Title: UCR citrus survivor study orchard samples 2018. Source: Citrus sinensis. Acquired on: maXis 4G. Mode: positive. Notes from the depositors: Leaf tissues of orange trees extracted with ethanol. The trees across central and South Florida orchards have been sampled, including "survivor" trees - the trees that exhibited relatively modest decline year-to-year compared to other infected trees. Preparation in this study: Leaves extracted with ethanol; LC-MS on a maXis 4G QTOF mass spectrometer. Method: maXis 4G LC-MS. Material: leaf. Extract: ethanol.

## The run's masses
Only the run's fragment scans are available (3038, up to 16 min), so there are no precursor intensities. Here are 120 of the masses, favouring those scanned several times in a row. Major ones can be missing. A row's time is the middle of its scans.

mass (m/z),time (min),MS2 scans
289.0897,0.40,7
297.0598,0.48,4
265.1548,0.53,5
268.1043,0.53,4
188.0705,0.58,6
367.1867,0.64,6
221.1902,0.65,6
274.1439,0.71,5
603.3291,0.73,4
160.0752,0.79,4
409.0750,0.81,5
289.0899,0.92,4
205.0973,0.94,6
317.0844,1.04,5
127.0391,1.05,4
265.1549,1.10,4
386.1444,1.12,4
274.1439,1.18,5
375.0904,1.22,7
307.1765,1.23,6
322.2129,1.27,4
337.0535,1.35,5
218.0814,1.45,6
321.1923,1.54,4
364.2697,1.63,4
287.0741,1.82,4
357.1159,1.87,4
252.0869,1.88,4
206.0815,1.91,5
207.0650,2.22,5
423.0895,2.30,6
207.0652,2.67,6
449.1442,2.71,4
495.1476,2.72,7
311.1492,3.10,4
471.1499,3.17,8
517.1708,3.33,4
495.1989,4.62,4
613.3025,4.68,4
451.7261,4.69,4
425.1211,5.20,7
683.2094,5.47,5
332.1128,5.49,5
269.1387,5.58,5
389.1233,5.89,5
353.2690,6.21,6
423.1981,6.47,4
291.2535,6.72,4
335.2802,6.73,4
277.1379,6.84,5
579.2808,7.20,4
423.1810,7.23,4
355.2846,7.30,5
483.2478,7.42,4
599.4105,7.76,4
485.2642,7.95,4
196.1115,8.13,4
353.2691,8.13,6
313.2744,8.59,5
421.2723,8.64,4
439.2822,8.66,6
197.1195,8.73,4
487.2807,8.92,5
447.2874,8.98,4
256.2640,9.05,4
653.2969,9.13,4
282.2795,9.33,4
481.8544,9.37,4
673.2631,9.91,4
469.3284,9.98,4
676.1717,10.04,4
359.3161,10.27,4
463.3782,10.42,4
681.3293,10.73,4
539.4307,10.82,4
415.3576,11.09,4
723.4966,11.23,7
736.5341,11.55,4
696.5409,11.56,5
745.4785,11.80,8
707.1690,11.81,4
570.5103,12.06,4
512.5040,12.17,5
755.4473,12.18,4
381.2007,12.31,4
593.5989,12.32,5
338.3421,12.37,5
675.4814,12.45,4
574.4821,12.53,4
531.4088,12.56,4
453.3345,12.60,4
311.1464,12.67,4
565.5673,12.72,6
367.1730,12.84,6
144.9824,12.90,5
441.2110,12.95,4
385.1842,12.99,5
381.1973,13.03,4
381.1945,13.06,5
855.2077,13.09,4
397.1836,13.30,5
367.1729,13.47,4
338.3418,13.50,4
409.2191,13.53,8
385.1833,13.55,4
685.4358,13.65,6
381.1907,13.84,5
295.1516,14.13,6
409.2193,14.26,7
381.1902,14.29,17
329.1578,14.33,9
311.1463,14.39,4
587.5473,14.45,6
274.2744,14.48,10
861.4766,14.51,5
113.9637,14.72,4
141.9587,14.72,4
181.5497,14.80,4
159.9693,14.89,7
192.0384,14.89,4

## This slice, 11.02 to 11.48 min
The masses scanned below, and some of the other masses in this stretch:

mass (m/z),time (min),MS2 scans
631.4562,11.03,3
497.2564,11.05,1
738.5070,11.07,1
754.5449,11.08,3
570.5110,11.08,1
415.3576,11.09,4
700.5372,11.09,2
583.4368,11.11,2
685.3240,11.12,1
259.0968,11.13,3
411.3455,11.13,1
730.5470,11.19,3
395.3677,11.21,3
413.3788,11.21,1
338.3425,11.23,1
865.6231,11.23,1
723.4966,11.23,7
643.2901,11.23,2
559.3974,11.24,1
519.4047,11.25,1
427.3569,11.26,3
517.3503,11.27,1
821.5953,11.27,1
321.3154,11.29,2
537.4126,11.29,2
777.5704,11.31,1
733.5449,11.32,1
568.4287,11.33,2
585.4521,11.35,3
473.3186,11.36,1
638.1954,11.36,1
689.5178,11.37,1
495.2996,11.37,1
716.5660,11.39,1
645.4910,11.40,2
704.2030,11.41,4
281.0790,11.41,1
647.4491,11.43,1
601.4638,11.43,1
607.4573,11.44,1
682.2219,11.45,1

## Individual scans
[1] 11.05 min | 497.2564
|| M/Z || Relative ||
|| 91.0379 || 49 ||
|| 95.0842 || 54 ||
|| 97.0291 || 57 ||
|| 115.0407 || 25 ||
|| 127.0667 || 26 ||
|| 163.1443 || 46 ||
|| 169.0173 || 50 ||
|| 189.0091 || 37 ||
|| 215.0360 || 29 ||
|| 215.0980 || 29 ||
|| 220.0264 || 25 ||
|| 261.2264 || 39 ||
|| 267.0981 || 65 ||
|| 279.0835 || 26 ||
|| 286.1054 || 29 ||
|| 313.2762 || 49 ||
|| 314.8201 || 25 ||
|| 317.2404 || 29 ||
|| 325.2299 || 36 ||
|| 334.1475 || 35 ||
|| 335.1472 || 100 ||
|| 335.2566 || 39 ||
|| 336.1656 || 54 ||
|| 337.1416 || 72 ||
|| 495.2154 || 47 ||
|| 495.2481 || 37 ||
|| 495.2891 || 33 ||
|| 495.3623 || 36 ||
Small ions: 163.1443 C7H19N2O2+. No confident formula. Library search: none.

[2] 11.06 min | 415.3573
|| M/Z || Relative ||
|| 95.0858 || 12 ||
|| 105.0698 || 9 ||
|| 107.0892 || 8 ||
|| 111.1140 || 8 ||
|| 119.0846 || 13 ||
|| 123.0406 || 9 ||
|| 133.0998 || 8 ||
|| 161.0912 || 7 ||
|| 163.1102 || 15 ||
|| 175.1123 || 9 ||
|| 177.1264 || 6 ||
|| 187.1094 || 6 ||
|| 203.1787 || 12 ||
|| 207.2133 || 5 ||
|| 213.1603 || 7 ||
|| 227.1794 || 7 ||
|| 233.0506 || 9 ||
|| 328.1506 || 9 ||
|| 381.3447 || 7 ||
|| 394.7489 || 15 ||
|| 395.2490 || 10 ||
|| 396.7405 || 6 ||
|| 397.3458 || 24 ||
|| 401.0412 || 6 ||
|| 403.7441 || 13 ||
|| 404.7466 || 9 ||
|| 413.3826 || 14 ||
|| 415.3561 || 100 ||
Ion formula probably C28H47O2+.

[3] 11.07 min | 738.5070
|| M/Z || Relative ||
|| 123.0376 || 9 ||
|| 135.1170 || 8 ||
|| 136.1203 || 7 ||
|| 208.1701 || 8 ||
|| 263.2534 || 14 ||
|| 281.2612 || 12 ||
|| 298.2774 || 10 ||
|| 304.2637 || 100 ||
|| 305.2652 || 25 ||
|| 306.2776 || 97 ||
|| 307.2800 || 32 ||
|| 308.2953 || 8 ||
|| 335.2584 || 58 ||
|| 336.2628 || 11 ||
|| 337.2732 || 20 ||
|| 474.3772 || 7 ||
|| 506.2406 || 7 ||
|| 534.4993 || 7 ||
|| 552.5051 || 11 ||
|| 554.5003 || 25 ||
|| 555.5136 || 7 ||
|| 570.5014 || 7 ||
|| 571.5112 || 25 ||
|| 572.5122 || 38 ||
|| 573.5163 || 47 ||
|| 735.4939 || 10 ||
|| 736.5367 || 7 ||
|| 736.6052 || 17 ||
Likely LNAPE 36:5|LNAPE 18:2/N-18:3, CCC=CCC=CCC=CCCCCCCCC(=O)NCCOP(=O)(O)OCC(O)COC(=O)CCCCCCCC=CCC=CCCCCC or a close isomer (C41H72NO8P, [M+H]+).

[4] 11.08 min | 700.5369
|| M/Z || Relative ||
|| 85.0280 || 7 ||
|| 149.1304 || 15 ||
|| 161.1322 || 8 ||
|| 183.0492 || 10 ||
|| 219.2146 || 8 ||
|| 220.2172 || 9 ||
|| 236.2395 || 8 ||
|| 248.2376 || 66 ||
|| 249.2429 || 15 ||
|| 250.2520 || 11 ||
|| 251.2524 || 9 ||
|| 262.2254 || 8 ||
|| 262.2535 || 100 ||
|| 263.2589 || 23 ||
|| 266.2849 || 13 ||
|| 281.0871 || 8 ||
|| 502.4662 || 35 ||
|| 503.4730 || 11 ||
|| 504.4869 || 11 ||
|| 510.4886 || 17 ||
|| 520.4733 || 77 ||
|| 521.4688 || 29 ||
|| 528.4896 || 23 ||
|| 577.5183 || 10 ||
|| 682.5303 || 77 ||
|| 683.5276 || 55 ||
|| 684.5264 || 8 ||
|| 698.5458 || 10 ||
Probably HexCer 33:2;O3, C39H73NO9, as [M+H]+. Confidence 0.78.
Fragment ions: 85.0280 C4H5O2+; 161.1322 C12H17+; 183.0492 C5H11O7+; 248.2376 C17H30N+; 250.2520 C17H32N+; 262.2535 C18H32N+; 266.2849 C18H36N+; 281.0871 C10H17O9+; 510.4886 C32H64NO3+; 520.4733 C33H62NO3+; 528.4896 C36H64O2+•; 577.5183 C37H69O4+

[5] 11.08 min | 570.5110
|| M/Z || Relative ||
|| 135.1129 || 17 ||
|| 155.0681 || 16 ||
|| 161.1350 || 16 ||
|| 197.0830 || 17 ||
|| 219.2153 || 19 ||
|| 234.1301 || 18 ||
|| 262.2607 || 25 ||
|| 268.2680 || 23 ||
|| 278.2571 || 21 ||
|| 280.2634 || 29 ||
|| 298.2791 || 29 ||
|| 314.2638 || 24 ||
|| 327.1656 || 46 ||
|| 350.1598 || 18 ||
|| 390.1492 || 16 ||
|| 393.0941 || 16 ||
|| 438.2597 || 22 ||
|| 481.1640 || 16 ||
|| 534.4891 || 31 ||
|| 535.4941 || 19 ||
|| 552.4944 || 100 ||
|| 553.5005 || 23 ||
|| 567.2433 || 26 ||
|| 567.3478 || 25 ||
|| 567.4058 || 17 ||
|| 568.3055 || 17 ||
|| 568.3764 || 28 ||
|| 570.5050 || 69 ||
Mass differences fit 2 H2O to 534.4891. Small ions: 135.1129 C5H15N2O2+. No confident formula. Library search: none.

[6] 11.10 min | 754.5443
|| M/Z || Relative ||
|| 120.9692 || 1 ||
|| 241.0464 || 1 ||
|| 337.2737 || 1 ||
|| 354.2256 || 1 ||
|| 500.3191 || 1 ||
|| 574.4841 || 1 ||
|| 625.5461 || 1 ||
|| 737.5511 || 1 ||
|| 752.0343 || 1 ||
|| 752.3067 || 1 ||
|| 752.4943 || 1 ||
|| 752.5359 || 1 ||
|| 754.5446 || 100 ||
Ion formula probably C40H77NNaO10+. A better scan would help confirm this.

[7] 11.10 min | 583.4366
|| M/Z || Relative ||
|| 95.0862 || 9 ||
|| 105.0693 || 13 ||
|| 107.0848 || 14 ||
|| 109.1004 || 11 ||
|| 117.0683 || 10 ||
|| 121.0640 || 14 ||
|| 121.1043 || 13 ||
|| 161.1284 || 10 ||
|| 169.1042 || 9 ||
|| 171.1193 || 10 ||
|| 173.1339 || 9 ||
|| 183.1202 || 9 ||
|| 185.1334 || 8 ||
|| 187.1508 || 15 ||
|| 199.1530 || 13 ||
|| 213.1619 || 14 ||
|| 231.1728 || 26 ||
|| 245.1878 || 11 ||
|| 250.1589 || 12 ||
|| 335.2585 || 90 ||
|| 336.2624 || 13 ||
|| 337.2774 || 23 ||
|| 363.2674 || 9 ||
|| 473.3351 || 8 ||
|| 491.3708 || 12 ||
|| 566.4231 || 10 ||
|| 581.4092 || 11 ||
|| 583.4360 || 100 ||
Ion formula probably C37H59O5+.

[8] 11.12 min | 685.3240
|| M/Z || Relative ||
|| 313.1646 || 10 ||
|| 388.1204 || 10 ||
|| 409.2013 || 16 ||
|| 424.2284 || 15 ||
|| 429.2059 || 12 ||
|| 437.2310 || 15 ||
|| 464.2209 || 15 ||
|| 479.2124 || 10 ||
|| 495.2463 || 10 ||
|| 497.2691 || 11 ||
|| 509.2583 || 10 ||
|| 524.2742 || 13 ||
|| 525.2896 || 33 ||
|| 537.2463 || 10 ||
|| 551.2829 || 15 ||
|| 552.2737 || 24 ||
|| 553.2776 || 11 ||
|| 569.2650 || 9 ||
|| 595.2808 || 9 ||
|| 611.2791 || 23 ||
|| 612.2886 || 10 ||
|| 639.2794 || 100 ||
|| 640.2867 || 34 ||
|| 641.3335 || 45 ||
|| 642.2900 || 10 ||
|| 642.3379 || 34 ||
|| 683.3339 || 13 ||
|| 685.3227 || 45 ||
Ion formula probably C37H49O12+. This ion alone may not settle the call. Confidence 0.65.
Fragment ions: 313.1646 C16H25O6+; 409.2013 C25H29O5+; 429.2059 C28H29O4+; 437.2310 C27H33O5+; 464.2209 C28H32O6+•; 479.2124 C21H35O12+; 509.2583 C23H41O12+; 537.2463 C31H37O8+; 551.2829 C29H43O10+; 552.2737 C32H40O8+•; 639.2794 C35H43O11+; 640.2867 C35H44O11+•; 641.3335 C36H49O10+; 685.3227 precursor

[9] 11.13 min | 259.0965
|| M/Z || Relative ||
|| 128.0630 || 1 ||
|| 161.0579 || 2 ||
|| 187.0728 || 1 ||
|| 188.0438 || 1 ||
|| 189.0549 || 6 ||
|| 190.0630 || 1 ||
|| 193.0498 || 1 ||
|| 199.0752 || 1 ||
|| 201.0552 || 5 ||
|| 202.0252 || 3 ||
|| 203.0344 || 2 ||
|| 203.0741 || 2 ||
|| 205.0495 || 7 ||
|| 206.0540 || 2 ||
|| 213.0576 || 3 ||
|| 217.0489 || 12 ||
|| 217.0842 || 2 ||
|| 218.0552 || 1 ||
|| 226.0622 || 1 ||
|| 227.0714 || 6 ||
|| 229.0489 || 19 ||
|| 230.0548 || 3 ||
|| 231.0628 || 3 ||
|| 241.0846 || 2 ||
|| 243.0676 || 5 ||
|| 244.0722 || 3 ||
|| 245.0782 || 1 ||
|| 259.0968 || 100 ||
Ion C15H15O4+, likely [M+H]+ of C15H14O4; structure open. Confidence 0.90. Class: Coumarins and derivatives.
Possible structures for C15H14O4 [M+H]+ (probability): Xanthoxyletin, COc1c2c(cc3oc(=O)ccc13)OC(C)(C)C=C2, p=24%; 5-Methoxyseselin, COc1cc2c(c3oc(=O)ccc13)C=CC(C)(C)O2, p=7%; none of these, p=69%
Fragment ions: 189.0549 C11H9O3+; 193.0498 C10H9O4+; 199.0752 C13H11O2+; 201.0552 C12H9O3+; 202.0252 C11H6O4+•; 203.0344 C11H7O4+; 205.0495 C11H9O4+; 217.0489 C12H9O4+; 229.0489 C13H9O4+; 244.0722 C14H12O4+•; 259.0968 precursor

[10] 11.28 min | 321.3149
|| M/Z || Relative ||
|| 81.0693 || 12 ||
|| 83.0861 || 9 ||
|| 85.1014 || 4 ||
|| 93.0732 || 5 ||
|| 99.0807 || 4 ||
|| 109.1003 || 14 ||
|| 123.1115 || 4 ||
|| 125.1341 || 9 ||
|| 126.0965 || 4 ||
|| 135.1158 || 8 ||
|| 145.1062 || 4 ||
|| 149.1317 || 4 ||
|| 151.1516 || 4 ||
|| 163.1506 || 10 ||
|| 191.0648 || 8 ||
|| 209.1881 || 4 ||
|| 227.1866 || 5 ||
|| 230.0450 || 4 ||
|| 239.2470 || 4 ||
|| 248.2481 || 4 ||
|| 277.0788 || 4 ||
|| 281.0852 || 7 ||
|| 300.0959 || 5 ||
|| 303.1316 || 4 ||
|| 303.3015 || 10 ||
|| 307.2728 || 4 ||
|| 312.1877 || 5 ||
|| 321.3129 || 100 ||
Small ions: 99.0807 C6H11O+, 85.1014 C6H13+, 83.0861 C6H11+, 81.0693 C6H9+. No confident formula. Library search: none.

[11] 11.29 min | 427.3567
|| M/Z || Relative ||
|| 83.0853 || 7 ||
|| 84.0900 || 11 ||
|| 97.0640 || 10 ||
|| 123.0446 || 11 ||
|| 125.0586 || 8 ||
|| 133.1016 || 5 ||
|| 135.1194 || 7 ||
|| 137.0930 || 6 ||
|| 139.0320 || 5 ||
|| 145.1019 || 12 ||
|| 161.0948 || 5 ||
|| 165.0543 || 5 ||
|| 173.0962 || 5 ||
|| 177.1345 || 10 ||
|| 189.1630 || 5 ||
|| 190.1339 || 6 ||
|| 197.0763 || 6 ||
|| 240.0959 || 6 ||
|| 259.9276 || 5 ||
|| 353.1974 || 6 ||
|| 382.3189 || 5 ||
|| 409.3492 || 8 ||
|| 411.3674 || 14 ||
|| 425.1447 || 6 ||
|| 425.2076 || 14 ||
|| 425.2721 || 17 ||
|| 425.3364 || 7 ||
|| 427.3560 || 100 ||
Ion formula probably C29H47O2+.

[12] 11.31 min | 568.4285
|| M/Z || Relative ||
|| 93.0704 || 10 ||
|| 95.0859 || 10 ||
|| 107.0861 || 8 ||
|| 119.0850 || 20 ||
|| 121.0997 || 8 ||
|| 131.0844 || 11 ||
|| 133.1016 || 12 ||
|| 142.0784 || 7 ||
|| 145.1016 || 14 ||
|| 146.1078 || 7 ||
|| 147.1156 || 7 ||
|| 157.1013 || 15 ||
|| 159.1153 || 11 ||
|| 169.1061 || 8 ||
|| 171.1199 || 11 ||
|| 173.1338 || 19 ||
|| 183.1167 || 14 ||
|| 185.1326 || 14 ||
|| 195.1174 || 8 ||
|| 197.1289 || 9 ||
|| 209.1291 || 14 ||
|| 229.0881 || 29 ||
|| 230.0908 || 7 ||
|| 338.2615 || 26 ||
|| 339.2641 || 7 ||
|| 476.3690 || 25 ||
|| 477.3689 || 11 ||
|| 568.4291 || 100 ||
Small ions: 157.1013 C12H13+, 145.1016 C11H13+, 133.1016 C10H13+, 119.0850 C9H11+, 107.0861 C8H11+, 95.0859 C7H11+, 93.0704 C7H9+. No confident formula. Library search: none.

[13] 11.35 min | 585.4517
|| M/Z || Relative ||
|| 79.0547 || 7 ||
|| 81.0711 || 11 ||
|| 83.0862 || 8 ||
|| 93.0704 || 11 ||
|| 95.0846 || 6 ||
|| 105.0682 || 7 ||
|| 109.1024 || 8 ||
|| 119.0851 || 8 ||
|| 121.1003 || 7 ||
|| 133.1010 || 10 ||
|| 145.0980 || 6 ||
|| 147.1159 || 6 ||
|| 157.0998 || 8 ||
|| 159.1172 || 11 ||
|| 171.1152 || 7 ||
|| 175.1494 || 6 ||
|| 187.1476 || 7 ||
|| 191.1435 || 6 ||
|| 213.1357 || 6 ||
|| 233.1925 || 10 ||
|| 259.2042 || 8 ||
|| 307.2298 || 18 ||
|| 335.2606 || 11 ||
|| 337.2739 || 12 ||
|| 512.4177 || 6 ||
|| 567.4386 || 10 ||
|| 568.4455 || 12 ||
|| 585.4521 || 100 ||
Composition C37H61O5+; not identified further.

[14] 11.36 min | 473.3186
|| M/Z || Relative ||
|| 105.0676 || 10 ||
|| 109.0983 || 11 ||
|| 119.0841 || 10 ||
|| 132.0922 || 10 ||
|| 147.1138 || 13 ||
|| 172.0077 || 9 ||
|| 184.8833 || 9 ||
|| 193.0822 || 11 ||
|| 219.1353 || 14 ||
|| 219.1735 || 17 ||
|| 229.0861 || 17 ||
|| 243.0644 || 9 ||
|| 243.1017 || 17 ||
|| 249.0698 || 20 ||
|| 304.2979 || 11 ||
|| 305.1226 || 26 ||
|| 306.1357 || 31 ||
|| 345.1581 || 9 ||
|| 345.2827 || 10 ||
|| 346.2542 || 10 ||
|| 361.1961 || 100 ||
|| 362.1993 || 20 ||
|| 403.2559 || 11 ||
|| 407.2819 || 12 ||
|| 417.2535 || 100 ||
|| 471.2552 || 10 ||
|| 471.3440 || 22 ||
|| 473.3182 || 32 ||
Composition C29H46O3P+; not identified further. A better scan would help confirm this.

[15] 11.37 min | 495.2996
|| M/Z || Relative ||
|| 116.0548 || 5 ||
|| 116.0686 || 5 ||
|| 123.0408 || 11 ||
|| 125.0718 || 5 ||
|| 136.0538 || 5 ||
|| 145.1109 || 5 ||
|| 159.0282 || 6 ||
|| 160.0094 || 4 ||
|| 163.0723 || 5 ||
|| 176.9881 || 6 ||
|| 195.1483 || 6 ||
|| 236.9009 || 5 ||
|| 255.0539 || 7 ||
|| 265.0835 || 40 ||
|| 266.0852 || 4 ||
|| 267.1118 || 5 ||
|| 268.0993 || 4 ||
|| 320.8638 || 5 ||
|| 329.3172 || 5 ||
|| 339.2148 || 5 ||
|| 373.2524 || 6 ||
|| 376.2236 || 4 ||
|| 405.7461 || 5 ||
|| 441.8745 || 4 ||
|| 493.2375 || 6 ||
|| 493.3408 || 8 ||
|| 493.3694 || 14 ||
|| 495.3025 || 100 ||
Composition C29H45NaO3P+; not identified further. This ion alone may not settle the call.

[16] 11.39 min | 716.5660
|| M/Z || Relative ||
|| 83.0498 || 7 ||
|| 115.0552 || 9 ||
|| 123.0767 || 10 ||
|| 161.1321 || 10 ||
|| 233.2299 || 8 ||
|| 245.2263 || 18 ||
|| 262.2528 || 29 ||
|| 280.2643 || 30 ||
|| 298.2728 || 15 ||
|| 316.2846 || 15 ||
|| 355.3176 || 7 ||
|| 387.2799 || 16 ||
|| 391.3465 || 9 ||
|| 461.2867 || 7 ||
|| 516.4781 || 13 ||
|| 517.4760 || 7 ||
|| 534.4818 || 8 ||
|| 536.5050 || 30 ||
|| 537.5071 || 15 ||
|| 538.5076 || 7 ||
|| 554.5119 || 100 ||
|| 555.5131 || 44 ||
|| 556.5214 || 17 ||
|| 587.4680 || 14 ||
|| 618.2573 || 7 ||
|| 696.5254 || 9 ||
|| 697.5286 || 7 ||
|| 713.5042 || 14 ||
A weak lead: HexCer 34:1;O3, C40H77NO9, [M+H]+. Confidence 0.58.
Fragment ions: 83.0498 C5H7O+; 161.1321 C12H17+; 245.2263 C18H29+; 262.2528 C18H32N+; 280.2643 C18H34NO+; 298.2728 C18H36NO2+; 316.2846 C18H38NO3+; 536.5050 C34H66NO3+; 554.5119 C34H68NO4+; 556.5214 C38H68O2+•; 587.4680 C37H63O5+

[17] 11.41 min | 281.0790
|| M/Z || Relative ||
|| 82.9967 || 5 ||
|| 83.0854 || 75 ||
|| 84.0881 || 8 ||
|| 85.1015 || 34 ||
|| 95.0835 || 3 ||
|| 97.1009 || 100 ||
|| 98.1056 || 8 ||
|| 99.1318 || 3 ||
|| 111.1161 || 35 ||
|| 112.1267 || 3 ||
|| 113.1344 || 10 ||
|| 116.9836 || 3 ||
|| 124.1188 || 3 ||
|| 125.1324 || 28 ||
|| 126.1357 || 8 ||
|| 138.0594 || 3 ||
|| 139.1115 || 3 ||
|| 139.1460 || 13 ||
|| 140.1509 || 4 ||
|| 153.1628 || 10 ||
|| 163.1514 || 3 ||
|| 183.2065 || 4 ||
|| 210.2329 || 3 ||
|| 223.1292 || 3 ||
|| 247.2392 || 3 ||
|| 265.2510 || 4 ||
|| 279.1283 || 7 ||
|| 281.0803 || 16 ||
Ion formula probably C15H14NaO4+. Possibly formed in the source.

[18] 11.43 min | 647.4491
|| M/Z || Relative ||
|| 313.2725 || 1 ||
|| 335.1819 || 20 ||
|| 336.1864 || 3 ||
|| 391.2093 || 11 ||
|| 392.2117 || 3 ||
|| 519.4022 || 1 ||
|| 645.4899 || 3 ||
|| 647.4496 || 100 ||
Ion formula probably C36H64NaO8+. Confidence 0.60.
Fragment ions: 313.2725 C19H37O3+; 335.1819 C17H28NaO5+; 391.2093 C20H32NaO6+; 647.4496 precursor

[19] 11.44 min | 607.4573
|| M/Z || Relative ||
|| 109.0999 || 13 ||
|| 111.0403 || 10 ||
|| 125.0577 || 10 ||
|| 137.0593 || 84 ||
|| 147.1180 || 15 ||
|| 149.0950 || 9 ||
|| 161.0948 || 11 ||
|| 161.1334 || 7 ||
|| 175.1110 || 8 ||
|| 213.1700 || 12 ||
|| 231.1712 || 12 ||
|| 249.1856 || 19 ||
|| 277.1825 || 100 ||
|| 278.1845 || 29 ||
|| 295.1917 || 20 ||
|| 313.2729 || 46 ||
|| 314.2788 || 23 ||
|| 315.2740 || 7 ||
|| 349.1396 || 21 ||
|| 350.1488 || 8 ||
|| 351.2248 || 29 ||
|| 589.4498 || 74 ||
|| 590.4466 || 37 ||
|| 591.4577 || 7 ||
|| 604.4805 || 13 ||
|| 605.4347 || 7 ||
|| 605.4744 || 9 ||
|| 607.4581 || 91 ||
Composition C36H63O7+; not identified further. A better scan would help confirm this.

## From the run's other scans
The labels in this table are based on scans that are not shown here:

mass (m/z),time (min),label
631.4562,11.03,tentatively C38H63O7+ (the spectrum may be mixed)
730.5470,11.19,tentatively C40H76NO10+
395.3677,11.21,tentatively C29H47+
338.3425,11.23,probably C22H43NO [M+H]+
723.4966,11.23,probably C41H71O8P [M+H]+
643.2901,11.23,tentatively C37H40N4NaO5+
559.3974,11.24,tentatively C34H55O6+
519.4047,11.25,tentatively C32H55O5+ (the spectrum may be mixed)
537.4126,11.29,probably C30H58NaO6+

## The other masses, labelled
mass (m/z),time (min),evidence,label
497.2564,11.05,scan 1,unassigned
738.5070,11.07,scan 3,"likely LNAPE 36:5|LNAPE 18:2/N-18:3 or an isomer, C41H72NO8P [M+H]+"
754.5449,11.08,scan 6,tentatively C40H77NNaO10+
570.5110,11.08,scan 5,unassigned
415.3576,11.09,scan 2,tentatively C28H47O2+
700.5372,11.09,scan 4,"likely HexCer 33:2;O3, C39H73NO9 [M+H]+"
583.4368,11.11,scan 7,tentatively C37H59O5+
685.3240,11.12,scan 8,tentatively C37H49O12+
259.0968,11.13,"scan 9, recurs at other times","probably C15H14O4 [M+H]+ (perhaps background, or a peak's tail)"
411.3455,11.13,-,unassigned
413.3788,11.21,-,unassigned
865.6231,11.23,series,"probably an ethoxylated polymer, in a series 44.026 Da apart in neutral mass"
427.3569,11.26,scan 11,tentatively C29H47O2+
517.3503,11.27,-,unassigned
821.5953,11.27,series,"probably an ethoxylated polymer, in a series 44.026 Da apart in neutral mass"
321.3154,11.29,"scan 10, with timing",probably [M+H-NH3]+ of the molecule that gives 338.3425 (C22H43NO)
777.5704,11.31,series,"probably an ethoxylated polymer, in a series 44.026 Da apart in neutral mass"
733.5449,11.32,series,"probably an ethoxylated polymer, in a series 44.026 Da apart in neutral mass"
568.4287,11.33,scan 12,unassigned
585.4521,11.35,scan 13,probably C37H61O5+
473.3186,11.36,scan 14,probably C29H46O3P+
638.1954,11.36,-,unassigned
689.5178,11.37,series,"probably an ethoxylated polymer, in a series 44.026 Da apart in neutral mass"
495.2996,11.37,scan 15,probably C29H45NaO3P+
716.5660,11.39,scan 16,"tentatively HexCer 34:1;O3, C40H77NO9 [M+H]+"
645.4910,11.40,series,"probably an ethoxylated polymer, in a series 44.026 Da apart in neutral mass"
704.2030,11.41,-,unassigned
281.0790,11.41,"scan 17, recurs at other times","tentatively C15H14NaO4+ (perhaps background, or a peak's tail)"
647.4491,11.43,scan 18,tentatively C36H64NaO8+
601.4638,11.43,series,"probably an ethoxylated polymer, in a series 44.026 Da apart in neutral mass"
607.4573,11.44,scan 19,probably C36H63O7+
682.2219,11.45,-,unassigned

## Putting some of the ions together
- At 11.23 min, 2 masses probably come from one molecule, C22H43NO: 338.3425 [M+H]+ and 321.3154 [M+H-NH3]+.